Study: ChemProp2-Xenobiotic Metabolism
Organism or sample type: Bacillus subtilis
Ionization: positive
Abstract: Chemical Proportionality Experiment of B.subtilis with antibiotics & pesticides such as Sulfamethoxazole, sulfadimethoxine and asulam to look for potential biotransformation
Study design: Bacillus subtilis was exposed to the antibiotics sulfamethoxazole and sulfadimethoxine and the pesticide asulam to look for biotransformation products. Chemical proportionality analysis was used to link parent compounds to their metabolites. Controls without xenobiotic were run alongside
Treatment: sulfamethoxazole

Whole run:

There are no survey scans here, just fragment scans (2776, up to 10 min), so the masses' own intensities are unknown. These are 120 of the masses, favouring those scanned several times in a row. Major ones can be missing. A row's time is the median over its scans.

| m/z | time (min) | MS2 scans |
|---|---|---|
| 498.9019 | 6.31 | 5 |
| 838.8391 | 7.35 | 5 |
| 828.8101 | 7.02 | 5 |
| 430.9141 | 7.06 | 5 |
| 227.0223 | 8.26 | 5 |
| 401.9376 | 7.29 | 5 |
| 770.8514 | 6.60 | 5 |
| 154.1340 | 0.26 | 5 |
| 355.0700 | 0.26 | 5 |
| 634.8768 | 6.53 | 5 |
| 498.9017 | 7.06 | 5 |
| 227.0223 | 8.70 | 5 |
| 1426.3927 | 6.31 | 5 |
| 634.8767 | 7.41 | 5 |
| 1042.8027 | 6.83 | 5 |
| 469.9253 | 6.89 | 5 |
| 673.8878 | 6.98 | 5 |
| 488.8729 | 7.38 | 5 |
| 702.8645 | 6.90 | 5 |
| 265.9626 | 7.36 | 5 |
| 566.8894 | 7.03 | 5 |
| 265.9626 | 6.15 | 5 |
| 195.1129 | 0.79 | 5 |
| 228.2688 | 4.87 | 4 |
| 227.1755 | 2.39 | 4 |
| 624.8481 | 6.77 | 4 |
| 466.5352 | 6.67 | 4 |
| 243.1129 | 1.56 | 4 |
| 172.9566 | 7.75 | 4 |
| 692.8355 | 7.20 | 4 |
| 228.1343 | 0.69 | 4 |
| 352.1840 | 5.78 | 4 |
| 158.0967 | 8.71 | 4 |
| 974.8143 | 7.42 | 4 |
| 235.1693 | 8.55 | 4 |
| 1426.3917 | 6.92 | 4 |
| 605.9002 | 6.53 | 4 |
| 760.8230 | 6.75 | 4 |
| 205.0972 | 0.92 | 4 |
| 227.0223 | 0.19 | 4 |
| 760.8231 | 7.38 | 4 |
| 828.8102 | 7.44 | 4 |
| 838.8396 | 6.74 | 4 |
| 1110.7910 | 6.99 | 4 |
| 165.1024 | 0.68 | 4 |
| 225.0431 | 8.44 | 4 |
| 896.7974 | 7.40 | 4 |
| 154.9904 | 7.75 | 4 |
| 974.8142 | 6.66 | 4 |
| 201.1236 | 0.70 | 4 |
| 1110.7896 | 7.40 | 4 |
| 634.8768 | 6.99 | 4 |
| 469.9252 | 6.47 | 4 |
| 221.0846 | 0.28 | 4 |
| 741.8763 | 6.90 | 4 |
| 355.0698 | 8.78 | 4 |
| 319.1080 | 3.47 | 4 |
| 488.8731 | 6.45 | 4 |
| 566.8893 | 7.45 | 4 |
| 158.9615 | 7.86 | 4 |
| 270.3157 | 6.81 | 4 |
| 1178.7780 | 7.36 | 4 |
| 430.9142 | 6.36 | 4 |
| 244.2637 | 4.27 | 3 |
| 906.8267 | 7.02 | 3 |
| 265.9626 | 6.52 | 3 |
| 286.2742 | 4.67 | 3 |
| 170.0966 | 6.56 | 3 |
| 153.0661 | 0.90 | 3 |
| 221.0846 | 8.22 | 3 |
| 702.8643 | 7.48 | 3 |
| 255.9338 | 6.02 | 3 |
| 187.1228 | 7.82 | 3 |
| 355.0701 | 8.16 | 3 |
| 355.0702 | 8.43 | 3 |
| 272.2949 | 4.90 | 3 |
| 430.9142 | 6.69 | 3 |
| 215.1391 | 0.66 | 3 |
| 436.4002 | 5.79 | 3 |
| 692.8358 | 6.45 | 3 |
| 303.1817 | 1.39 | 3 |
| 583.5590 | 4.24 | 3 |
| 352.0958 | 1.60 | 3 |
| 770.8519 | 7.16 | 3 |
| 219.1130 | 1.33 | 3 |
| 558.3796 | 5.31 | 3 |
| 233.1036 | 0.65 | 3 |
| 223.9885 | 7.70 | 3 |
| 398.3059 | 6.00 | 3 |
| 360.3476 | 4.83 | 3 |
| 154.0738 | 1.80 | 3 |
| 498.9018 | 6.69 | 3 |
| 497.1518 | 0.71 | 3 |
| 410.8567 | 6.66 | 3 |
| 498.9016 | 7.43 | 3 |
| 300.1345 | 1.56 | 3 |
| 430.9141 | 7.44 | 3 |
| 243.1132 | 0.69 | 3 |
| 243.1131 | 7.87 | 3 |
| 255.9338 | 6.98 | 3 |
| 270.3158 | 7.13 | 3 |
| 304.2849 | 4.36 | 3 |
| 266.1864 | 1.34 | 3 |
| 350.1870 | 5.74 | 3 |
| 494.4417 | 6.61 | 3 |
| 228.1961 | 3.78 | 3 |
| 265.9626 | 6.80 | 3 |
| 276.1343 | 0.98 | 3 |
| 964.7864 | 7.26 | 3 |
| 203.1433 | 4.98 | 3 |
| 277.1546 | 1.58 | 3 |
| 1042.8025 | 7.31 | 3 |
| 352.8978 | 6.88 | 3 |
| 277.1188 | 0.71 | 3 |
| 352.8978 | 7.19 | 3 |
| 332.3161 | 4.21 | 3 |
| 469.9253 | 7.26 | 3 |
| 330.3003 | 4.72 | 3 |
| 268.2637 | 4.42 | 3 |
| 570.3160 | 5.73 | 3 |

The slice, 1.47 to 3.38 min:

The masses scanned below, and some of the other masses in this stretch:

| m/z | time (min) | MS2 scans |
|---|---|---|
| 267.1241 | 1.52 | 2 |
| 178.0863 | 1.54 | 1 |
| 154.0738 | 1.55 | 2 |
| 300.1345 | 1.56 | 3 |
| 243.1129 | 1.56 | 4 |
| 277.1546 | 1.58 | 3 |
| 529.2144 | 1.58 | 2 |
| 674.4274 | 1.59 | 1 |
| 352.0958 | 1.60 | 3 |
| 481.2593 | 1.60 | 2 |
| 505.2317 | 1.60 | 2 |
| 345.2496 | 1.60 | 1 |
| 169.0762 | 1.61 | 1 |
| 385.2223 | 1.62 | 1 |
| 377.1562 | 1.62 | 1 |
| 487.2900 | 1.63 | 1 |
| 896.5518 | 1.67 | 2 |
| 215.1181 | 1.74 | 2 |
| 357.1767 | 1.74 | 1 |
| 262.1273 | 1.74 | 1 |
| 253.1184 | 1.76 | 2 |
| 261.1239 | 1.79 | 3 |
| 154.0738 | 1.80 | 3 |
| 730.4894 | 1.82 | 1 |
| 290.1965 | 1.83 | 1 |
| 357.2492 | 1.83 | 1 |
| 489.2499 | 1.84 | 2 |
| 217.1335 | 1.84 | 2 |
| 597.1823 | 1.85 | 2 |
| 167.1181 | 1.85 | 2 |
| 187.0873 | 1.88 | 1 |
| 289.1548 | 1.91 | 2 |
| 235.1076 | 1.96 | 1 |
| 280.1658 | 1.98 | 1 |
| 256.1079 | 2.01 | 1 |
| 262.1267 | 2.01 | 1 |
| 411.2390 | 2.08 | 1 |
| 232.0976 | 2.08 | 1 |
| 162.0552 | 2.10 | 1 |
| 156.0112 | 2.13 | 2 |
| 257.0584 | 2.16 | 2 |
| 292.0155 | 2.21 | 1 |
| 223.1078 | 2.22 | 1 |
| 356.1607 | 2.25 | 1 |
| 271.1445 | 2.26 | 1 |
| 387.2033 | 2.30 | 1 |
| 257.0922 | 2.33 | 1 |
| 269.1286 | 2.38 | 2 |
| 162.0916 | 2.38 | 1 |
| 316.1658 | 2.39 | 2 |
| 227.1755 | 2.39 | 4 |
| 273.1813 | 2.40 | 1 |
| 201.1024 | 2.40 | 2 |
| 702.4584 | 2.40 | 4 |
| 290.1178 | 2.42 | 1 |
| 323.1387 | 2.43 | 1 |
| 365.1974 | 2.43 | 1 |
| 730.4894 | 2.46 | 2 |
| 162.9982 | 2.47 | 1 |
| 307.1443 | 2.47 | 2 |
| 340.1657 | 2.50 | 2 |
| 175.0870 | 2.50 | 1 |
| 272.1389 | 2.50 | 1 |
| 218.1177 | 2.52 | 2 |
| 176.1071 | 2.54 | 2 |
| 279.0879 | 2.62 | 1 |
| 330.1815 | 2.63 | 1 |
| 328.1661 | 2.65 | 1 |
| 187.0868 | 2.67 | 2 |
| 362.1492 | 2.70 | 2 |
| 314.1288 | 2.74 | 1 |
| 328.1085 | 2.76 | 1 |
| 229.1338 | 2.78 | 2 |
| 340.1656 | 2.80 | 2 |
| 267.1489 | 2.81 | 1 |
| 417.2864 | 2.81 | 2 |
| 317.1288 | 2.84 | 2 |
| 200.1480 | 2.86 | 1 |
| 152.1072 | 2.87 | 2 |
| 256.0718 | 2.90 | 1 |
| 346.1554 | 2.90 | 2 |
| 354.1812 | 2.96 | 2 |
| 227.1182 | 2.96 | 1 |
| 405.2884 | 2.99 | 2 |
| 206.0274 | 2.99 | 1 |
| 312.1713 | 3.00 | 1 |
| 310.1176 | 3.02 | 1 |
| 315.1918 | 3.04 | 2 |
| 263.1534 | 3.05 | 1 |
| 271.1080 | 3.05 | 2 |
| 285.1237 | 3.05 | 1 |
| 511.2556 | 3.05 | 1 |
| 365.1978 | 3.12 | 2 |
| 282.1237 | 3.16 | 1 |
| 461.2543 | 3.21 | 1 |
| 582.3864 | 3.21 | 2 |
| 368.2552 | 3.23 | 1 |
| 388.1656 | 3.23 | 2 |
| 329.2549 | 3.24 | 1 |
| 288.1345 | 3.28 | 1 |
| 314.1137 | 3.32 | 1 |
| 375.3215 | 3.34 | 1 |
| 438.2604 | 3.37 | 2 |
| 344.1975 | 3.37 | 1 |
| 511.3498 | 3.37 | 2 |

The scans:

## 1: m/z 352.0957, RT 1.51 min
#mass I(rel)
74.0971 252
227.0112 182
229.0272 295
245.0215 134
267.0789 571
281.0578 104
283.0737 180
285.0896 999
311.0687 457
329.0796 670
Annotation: Reads as iron adduct ion (FeC14H22N3O4+).

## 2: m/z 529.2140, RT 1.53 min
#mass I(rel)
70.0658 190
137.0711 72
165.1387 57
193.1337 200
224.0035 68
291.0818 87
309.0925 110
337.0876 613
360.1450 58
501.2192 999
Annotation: Neutral losses: CO to 501.2192. Fragments with one fitting formula: 165.1387 C10H17N2+, 137.0711 C7H9N2O+. Formula: undetermined. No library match.

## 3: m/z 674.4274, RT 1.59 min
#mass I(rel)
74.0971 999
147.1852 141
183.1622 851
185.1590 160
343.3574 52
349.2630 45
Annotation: Fragments with one fitting formula: 74.0971 C4H12N+. Candidate ion formulas, none certain: C38H60NO9+, score 0.28. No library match.

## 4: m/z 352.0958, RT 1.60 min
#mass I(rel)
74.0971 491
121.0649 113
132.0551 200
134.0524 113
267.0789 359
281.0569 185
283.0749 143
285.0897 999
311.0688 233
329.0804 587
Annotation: Reads as iron adduct ion (FeC14H22N3O4+).

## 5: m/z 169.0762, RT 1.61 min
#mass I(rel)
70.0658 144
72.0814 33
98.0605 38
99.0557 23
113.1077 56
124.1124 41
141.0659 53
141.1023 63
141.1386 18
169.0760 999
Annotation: Best ion formula, uncertain: C11H9N2+. The call may need more than this one scan.

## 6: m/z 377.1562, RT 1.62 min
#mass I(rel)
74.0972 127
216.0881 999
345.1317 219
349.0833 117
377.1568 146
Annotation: [M+H]+ of C16H20N6O5, probably COC(=O)NC(CCc1c(C)nc2n(C)c3nc[nH]c3c(=O)n12)C(=O)OC.
Fragment ions:
  377.1568 C16H21N6O5+ precursor
  345.1317 C15H17N6O4+ (loss of CH4O)
  74.0972 C4H12N+
Possible structures for C16H20N6O5 [M+H]+ (probability):
  COC(=O)NC(CCc1c(C)nc2n(C)c3nc[nH]c3c(=O)n12)C(=O)OC, p=72%
  something else, p=28%

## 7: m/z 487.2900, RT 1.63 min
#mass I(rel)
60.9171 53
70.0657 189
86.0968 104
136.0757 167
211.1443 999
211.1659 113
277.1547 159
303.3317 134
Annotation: Fragments with one fitting formula: 136.0757 C8H10NO+, 86.0968 C5H12N+, 70.0657 C4H8N+. Formula: undetermined. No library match.

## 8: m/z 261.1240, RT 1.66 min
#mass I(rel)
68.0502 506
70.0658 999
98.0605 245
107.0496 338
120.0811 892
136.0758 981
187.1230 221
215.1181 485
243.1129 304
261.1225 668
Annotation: Likely cyclo(tyrosyl-prolyl), O=C1NC(Cc2ccc(O)cc2)C(=O)N2CCCC12 or a close isomer (C14H16N2O3, [M+H]+). Class: Carboxylic acids and derivatives.
Fragment ions:
  261.1225 C14H17N2O3+ precursor
  243.1129 C14H15N2O2+ (loss of H2O)
  215.1181 C13H15N2O+ (loss of CH2O2)
  187.1230 C12H15N2+ (loss of C2H2O3)
  136.0758 C8H10NO+ (loss of C6H7NO2)
  120.0811 C8H10N+ (loss of C6H7NO3)
  107.0496 C7H7O+ (loss of C7H10N2O2)
  98.0605 C5H8NO+ (loss of C9H9NO2)
  70.0658 C4H8N+ (loss of C10H9NO3)
  68.0502 C4H6N+ (loss of C10H11NO3)

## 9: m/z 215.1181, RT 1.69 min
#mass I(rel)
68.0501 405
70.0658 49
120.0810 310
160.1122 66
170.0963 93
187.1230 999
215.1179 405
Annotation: Best ion formula, uncertain: C13H15N2O+.
Fragment ions:
  215.1179 C13H15N2O+ precursor
  187.1230 C12H15N2+ (loss of CO)
  170.0963 C12H12N+ (loss of CH3NO)
  160.1122 C11H14N+ (loss of C2HNO)
  120.0810 C8H10N+ (loss of C5H5NO)
  70.0658 C4H8N+ (loss of C9H7NO)
  68.0501 C4H6N+ (loss of C9H9NO)

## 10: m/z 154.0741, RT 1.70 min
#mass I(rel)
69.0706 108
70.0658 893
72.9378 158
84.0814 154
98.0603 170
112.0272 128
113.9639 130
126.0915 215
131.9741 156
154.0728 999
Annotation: Neutral losses: C3H6 to 112.0272. Fragments with one fitting formula: 98.0603 C5H8NO+, 84.0814 C5H10N+. Formula: undetermined. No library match.

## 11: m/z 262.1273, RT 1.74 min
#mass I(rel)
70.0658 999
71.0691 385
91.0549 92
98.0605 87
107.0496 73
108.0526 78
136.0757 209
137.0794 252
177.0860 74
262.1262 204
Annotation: Likely cyclo(tyrosyl-prolyl), O=C1NC(Cc2ccc(O)cc2)C(=O)N2CCCC12 or a close isomer (C14H16N2O3, [M+H]+). Class: Carboxylic acids and derivatives. What was isolated is the M+1 isotope of that ion.

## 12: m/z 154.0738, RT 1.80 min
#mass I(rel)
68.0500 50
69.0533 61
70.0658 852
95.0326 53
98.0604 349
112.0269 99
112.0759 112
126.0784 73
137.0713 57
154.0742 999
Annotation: Neutral losses: C3H6 to 112.0269. Fragments with one fitting formula: 137.0713 C7H9N2O+, 112.0759 C6H10NO+, 98.0604 C5H8NO+. Formula: undetermined. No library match.

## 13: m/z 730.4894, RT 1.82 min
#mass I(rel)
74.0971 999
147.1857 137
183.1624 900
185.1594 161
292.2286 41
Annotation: Candidate ion formulas, none certain: C42H68NO9+, score 0.65. Top candidate: [M+H]+ of C42H67NO9. If C42H68NO9+: peaks explained: 292.2286 C18H30NO2+, 74.0971 C4H12N+. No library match.

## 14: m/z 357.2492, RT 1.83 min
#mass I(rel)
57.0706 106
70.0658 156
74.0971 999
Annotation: Fragments with one fitting formula: 74.0971 C4H12N+, 70.0658 C4H8N+. Formula: undetermined. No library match.

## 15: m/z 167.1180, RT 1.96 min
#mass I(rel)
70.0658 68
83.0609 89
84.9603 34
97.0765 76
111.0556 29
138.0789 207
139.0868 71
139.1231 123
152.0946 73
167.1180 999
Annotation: [M+H]+ of C9H14N2O; best candidate, uncertain: CCC(C)c1nccnc1OC. Class: Diazines.
Fragment ions:
  167.1180 C9H15N2O+ precursor
  152.0946 C8H12N2O+•
  139.1231 C8H15N2+ (loss of CO)
  139.0868 C7H11N2O+ (loss of C2H4)
  138.0789 C7H10N2O+•
  111.0556 C5H7N2O+ (loss of C4H8)
  97.0765 C5H9N2+ (loss of C4H6O)
  83.0609 C4H7N2+ (loss of C5H8O)
  70.0658 C4H8N+ (loss of C5H7NO)
Possible structures for C9H14N2O [M+H]+ (probability):
  CCC(C)c1nccnc1OC, p=69%
  something else, p=31%

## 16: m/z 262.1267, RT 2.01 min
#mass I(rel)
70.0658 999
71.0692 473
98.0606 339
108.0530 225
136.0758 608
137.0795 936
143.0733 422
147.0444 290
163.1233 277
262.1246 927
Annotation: Likely cyclo(tyrosyl-prolyl), O=C1NC(Cc2ccc(O)cc2)C(=O)N2CCCC12 or a close isomer (C14H16N2O3, [M+H]+). What was isolated is the M+1 isotope of that ion.

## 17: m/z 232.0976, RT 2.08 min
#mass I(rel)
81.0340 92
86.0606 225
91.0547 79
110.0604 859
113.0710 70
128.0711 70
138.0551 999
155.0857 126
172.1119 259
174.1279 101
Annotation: Likely formula C13H13NO3 ([M+H]+, ion C13H14NO3+).
Fragment ions:
  155.0857 C12H11+ (loss of CH3NO3)
  138.0551 C7H8NO2+ (loss of C6H6O)
  128.0711 C6H10NO2+ (loss of C7H4O)
  110.0604 C6H8NO+ (loss of C7H6O2)
  91.0547 C7H7+ (loss of C6H7NO3)
  86.0606 C4H8NO+ (loss of C9H6O2)
  81.0340 C5H5O+ (loss of C8H9NO2)
Possible structures for C13H13NO3 [M+H]+ (probability):
  C#CCCC(=O)NCC(=O)Oc1ccccc1 (in silico), p=13%
  O=C1NCCC=C1CC(=O)c1ccc(O)cc1, p=12%
  something else, p=75%

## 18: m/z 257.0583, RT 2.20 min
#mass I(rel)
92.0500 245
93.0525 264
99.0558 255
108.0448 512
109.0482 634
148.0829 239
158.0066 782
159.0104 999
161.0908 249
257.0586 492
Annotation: Fragments with one fitting formula: 108.0448 C6H6NO+, 99.0558 C4H7N2O+, 92.0500 C6H6N+. Formula: undetermined. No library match.

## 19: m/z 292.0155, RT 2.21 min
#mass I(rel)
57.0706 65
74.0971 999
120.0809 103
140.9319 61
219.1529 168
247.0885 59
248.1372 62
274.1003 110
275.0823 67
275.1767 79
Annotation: Best ion formula, uncertain: C10H11KN3O3S+. This ion alone may not settle the call. Much of the strong signal is not assigned to this ion.

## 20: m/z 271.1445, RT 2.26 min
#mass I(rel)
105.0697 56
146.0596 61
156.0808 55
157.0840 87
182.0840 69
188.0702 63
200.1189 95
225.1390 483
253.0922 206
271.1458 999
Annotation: The ion is C16H19N2O2+. This scan alone may not settle the call.
Fragment ions:
  271.1458 C16H19N2O2+ precursor
  225.1390 C15H17N2+ (loss of CH2O2)
  188.0702 C11H10NO2+ (loss of C5H9N)
  182.0840 C12H10N2+•
  156.0808 C11H10N+ (loss of C5H9NO2)
  146.0596 C9H8NO+ (loss of C7H11NO)
  105.0697 C8H9+ (loss of C8H10N2O2)

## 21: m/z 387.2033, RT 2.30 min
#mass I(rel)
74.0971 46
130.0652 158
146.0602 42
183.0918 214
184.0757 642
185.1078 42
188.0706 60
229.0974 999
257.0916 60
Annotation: Fragments with one fitting formula: 130.0652 C9H8N+. Candidate ion formulas, none certain: C20H27N4O4+, score 0.39. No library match.

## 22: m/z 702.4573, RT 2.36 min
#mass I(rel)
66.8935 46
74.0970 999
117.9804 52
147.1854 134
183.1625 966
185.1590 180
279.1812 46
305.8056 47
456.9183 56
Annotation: Fragments with one fitting formula: 74.0970 C4H12N+. Candidate ion formulas, none certain: C40H64NO9+, score 0.34. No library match.

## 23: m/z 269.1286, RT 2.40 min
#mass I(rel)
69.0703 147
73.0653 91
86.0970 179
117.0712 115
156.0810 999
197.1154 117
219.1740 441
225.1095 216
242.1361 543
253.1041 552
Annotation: The ion is C16H17N2O2+. This scan alone may not settle the call. Much of the strong signal is not assigned to this ion.

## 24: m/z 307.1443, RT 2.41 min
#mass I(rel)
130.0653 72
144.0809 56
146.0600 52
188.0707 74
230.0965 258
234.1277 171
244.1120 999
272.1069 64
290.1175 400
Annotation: [M+H]+ of C19H18N2O2, probably O=C(O)C1Cc2c([nH]c3ccccc23)C(Cc2ccccc2)N1.
Fragment ions:
  290.1175 C19H16NO2+ (loss of NH3)
  272.1069 C19H14NO+ (loss of H2O + NH3)
  244.1120 C18H14N+ (loss of CH5NO2)
  234.1277 C17H16N+ (loss of C2H3NO2)
  230.0965 C17H12N+ (loss of C2H7NO2)
  188.0707 C11H10NO2+ (loss of C8H9N)
  146.0600 C9H8NO+ (loss of C10H11NO)
  144.0809 C10H10N+ (loss of C9H9NO2)
  130.0653 C9H8N+ indolylmethyl (quinolinium)
Possible structures for C19H18N2O2 [M+H]+ (probability):
  O=C(O)C1Cc2c([nH]c3ccccc23)C(Cc2ccccc2)N1, p=70%
  something else, p=30%

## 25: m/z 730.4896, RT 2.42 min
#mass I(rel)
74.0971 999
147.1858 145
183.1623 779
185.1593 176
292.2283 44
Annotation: Candidate ion formulas, none certain: C42H68NO9+, score 0.76. Top candidate: [M+H]+ of C42H67NO9. If C42H68NO9+: assigned product ions: 292.2283 C18H30NO2+, 74.0971 C4H12N+. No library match.

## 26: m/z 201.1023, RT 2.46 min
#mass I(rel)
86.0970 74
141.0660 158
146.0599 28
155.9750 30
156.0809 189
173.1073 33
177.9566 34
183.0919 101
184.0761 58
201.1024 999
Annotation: Neutral losses: NH3 to 184.0761, H2O to 183.0919, CO to 173.1073, CH3NO to 156.0809. Fragments with one fitting formula: 173.1073 C11H13N2+, 156.0809 C11H10N+, 146.0599 C9H8NO+, 86.0970 C5H12N+. Formula: undetermined. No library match.

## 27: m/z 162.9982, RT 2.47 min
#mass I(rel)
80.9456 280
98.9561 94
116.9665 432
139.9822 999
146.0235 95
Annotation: Reads as inorganic or metal-containing ion.

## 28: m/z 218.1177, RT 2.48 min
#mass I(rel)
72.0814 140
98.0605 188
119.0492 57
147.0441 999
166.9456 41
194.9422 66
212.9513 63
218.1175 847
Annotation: [M+H]+ of C13H15NO2; best candidate, uncertain: 3-(4-hydroxyphenyl)-1-pyrrolidin-1-ylprop-2-en-1-one, O=C(C=Cc1ccc(O)cc1)N1CCCC1. Class: Cinnamic acids and derivatives.
Fragment ions:
  218.1175 C13H16NO2+ precursor
  147.0441 C9H7O2+ (loss of C4H9N)
  119.0492 C8H7O+ (loss of C5H9NO)
  98.0605 C5H8NO+ (loss of C8H8O)
  72.0814 C4H10N+ (loss of C9H6O2)
Possible structures for C13H15NO2 [M+H]+ (probability):
  3-(4-hydroxyphenyl)-1-pyrrolidin-1-ylprop-2-en-1-one, O=C(C=Cc1ccc(O)cc1)N1CCCC1, p=64%
  something else, p=36%

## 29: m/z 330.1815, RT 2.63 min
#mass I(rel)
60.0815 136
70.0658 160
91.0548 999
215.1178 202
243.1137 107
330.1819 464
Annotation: Best ion formula, uncertain: C18H24N3O3+.
Fragment ions:
  330.1819 C18H24N3O3+ precursor
  243.1137 C14H15N2O2+ (loss of C4H9NO)
  215.1178 C13H15N2O+ (loss of C5H9NO2)
  91.0548 C7H7+
  70.0658 C4H8N+
  60.0815 C3H10N+

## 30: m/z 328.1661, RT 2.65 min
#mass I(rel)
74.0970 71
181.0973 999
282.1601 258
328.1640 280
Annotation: Likely formula C18H21N3O3 ([M+H]+, ion C18H22N3O3+).
Fragment ions:
  328.1640 C18H22N3O3+ precursor
  282.1601 C17H20N3O+ (loss of CH2O2)
  181.0973 C9H13N2O2+ (loss of C9H9NO)
  74.0970 C4H12N+

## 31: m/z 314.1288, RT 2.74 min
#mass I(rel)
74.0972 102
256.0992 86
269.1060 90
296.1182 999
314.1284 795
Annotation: Likely formula C20H15N3O ([M+H]+, ion C20H16N3O+).
Fragment ions:
  314.1284 C20H16N3O+ precursor
  296.1182 C20H14N3+ (loss of H2O)

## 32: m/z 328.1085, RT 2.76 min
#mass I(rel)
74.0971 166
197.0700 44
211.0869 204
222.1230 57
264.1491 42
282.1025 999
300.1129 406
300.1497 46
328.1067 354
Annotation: Best ion formula, uncertain: C20H14N3O2+.
Fragment ions:
  328.1067 C20H14N3O2+ precursor
  300.1129 C19H14N3O+ (loss of CO)
  282.1025 C19H12N3+ (loss of CH2O2)
Possible structures for C20H13N3O2 [M+H]+ (probability):
  1-(1H-indol-3-yl)-9H-pyrido[3,4-b]indole-3-carboxylic acid, O=C(O)c1cc2c([nH]c3ccccc32)c(-c2c[nH]c3ccccc23)n1, p=21%
  Bisindolylmaleimide, O=C1N=C(O)C(c2c[nH]c3ccccc23)=C1c1c[nH]c2ccccc12, p=9%
  something else, p=70%

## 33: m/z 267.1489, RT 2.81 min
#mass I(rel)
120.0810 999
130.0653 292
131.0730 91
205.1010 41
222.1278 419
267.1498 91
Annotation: The ion is C17H19N2O+.
Fragment ions:
  267.1498 C17H19N2O+ precursor
  222.1278 C16H16N+ (loss of CH3NO)
  205.1010 C16H13+ (loss of CH6N2O)
  130.0653 C9H8N+ (loss of C8H11NO)
  120.0810 C8H10N+ (loss of C9H9NO)

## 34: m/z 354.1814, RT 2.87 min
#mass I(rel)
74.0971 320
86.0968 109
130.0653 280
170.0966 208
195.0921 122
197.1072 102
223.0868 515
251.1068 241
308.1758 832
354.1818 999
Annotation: The ion is C20H24N3O3+. Class: Carboxylic acids and derivatives.
Fragment ions:
  354.1818 C20H24N3O3+ precursor
  308.1758 C19H22N3O+ (loss of CH2O2)
  251.1068 C17H15O2+ (loss of C3H9N3O)
  223.0868 C14H11N2O+ (loss of C6H13NO2)
  197.1072 C13H13N2+ (loss of C7H11NO3)
  195.0921 C13H11N2+ (loss of C7H13NO3)
  170.0966 C12H12N+ (loss of C8H12N2O3)
  130.0653 C9H8N+
  86.0968 C5H12N+
  74.0971 C4H12N+

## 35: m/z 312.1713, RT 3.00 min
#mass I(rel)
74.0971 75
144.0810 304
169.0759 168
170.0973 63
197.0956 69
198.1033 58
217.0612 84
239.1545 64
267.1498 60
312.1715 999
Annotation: The ion is C18H22N3O2+. This scan alone may not settle the call.
Fragment ions:
  312.1715 C18H22N3O2+ precursor
  267.1498 C17H19N2O+ (loss of CH3NO)
  239.1545 C16H19N2+ (loss of C2H3NO2)
  198.1033 C12H12N3+ (loss of C6H10O2)
  170.0973 C12H12N+ (loss of C6H10N2O2)
  169.0759 C11H9N2+ (loss of C7H13NO2)
  144.0810 C10H10N+ (loss of C8H12N2O2)
  74.0971 C4H12N+

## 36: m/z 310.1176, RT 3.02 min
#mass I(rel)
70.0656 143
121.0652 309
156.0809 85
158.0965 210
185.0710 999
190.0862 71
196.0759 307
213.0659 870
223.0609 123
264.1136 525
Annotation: Neutral losses: CH2O2 to 264.1136. Fragments with one fitting formula: 158.0965 C11H12N+, 156.0809 C11H10N+, 121.0652 C8H9O+, 70.0656 C4H8N+. Formula: undetermined. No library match.

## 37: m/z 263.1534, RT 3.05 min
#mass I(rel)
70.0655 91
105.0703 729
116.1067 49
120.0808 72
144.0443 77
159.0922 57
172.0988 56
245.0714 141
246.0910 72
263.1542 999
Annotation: Best ion formula, uncertain: C18H19N2+.
Fragment ions:
  263.1542 C18H19N2+ precursor
  159.0922 C10H11N2+ (loss of C8H8)
  120.0808 C8H10N+ (loss of C10H9N)
  105.0703 C8H9+ (loss of C10H10N2)
  70.0655 C4H8N+ (loss of C14H11N)

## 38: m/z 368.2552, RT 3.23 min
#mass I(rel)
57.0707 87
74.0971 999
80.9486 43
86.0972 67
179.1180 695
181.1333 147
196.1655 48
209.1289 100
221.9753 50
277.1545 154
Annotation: Fragments with one fitting formula: 74.0971 C4H12N+. Candidate ion formulas, none certain: C19H34N3O4+, score 0.14. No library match.

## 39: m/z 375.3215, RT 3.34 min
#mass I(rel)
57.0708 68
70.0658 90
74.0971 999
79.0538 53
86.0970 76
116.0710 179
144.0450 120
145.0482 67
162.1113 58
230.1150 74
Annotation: Best ion formula, uncertain: C20H43N2O4+.
Fragment ions:
  116.0710 C5H10NO2+
  86.0970 C5H12N+
  79.0538 C6H7+
  74.0971 C4H12N+
  70.0658 C4H8N+
  57.0708 C4H9+

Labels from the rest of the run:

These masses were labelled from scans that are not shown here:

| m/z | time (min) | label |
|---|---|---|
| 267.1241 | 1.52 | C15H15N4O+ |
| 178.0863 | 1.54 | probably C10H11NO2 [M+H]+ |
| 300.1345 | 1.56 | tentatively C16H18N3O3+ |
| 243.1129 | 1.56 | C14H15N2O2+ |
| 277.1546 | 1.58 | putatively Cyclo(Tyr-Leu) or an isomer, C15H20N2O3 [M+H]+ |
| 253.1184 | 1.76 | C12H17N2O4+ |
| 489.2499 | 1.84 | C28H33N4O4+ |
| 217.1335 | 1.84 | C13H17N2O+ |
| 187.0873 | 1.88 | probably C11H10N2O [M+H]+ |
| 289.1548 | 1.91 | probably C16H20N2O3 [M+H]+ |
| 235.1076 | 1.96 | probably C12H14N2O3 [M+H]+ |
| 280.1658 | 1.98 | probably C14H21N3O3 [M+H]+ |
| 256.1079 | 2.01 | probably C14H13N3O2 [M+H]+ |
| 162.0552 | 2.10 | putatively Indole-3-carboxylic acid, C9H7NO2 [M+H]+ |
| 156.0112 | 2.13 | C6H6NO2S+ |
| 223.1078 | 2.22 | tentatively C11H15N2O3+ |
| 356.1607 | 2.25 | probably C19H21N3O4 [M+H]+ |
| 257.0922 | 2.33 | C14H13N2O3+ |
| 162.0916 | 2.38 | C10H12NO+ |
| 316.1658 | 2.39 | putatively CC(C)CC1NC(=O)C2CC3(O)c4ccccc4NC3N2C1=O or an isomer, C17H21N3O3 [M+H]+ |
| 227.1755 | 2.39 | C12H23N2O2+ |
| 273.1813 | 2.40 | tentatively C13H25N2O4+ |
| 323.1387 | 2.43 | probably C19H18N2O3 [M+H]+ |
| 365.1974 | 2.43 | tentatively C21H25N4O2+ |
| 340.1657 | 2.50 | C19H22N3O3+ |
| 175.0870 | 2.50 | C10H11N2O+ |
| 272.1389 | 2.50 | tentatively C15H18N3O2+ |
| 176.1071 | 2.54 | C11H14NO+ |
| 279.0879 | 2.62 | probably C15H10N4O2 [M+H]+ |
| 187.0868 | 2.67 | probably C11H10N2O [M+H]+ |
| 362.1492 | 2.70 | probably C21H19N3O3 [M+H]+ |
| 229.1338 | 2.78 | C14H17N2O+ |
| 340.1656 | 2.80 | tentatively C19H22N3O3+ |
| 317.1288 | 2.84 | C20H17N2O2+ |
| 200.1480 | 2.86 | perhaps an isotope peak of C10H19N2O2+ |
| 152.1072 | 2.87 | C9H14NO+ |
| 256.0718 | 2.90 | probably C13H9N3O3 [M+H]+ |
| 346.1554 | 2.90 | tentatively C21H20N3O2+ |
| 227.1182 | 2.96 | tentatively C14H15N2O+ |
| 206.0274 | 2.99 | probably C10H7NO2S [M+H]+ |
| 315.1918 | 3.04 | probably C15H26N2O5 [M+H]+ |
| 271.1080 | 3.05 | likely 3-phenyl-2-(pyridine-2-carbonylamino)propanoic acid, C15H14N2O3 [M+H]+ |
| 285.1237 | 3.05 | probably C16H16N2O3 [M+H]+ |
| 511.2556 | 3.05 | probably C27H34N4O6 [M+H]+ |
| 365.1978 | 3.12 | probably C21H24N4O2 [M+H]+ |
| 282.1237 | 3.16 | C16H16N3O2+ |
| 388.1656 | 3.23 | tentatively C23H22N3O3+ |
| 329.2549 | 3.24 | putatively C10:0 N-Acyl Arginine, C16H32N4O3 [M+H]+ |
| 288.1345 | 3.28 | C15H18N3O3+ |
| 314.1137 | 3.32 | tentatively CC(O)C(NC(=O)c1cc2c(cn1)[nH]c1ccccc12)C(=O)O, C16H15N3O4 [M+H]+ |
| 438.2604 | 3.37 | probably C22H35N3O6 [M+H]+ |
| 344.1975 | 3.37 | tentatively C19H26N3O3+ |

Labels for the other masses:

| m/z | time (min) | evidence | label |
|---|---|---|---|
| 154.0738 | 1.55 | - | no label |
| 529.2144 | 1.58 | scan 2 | no label |
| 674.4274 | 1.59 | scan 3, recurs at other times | no label (perhaps background, or a peak's tail) |
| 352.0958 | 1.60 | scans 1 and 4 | probably an iron adduct ion |
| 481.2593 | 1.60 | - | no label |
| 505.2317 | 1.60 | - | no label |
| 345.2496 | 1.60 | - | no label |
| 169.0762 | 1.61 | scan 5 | tentatively C11H9N2+ |
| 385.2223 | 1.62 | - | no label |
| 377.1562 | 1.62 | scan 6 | likely COC(=O)NC(CCc1c(C)nc2n(C)c3nc[nH]c3c(=O)n12)C(=O)OC, C16H20N6O5 [M+H]+ |
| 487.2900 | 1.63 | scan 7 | no label |
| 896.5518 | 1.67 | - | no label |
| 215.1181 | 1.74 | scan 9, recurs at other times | tentatively C13H15N2O+ (perhaps background, or a peak's tail) |
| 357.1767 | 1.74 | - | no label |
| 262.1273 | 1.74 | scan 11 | perhaps an isotope peak of C14H17N2O3+ |
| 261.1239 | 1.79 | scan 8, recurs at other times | likely cyclo(tyrosyl-prolyl) or an isomer, C14H16N2O3 [M+H]+ (perhaps background, or a peak's tail) |
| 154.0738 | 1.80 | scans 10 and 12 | no label |
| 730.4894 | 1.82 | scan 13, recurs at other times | no label (perhaps background, or a peak's tail) |
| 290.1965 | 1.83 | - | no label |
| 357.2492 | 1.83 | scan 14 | no label |
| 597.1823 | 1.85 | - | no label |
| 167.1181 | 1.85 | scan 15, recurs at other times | tentatively CCC(C)c1nccnc1OC, C9H14N2O [M+H]+ (perhaps background, or a peak's tail) |
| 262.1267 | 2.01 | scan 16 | perhaps an isotope peak of C14H17N2O3+ |
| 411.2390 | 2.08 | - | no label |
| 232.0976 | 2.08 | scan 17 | probably C13H13NO3 [M+H]+ |
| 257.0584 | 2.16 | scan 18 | no label |
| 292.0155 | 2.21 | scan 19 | tentatively C10H11KN3O3S+ (the spectrum may be mixed) |
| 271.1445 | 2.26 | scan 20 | probably C16H19N2O2+ |
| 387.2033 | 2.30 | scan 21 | no label |
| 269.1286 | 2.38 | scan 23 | probably C16H17N2O2+ (the spectrum may be mixed) |
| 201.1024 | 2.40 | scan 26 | no label |
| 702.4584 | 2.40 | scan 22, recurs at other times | no label (perhaps background, or a peak's tail) |
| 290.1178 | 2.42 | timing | probably [M+H-NH3]+ of the molecule that gives 307.1443 (likely O=C(O)C1Cc2c([nH]c3ccccc23)C(Cc2ccccc2)N1) |
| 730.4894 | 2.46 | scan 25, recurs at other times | no label (perhaps background, or a peak's tail) |
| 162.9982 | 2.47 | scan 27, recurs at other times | probably an inorganic or metal-containing ion (perhaps background, or a peak's tail) |
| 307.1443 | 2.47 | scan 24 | likely O=C(O)C1Cc2c([nH]c3ccccc23)C(Cc2ccccc2)N1, C19H18N2O2 [M+H]+ |
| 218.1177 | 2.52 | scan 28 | tentatively 3-(4-hydroxyphenyl)-1-pyrrolidin-1-ylprop-2-en-1-one, C13H15NO2 [M+H]+ |
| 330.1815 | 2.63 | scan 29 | tentatively C18H24N3O3+ |
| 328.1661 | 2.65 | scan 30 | probably C18H21N3O3 [M+H]+ |
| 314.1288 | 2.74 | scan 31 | probably C20H15N3O [M+H]+ |
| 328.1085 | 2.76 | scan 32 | tentatively C20H14N3O2+ |
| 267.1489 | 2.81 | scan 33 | C17H19N2O+ |
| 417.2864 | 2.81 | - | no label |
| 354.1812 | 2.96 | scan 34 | C20H24N3O3+ |
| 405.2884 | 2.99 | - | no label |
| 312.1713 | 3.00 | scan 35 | probably C18H22N3O2+ |
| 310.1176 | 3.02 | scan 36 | no label |
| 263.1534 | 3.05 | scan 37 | tentatively C18H19N2+ |
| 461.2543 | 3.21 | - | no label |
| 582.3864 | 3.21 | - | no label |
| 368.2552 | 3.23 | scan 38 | no label |
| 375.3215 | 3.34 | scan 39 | tentatively C20H43N2O4+ |
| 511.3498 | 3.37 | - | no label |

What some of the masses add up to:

- At 2.47 min, 2 masses probably come from one molecule, likely O=C(O)C1Cc2c([nH]c3ccccc23)C(Cc2ccccc2)N1 (C19H18N2O2): 307.1443 [M+H]+ and 290.1178 [M+H-NH3]+.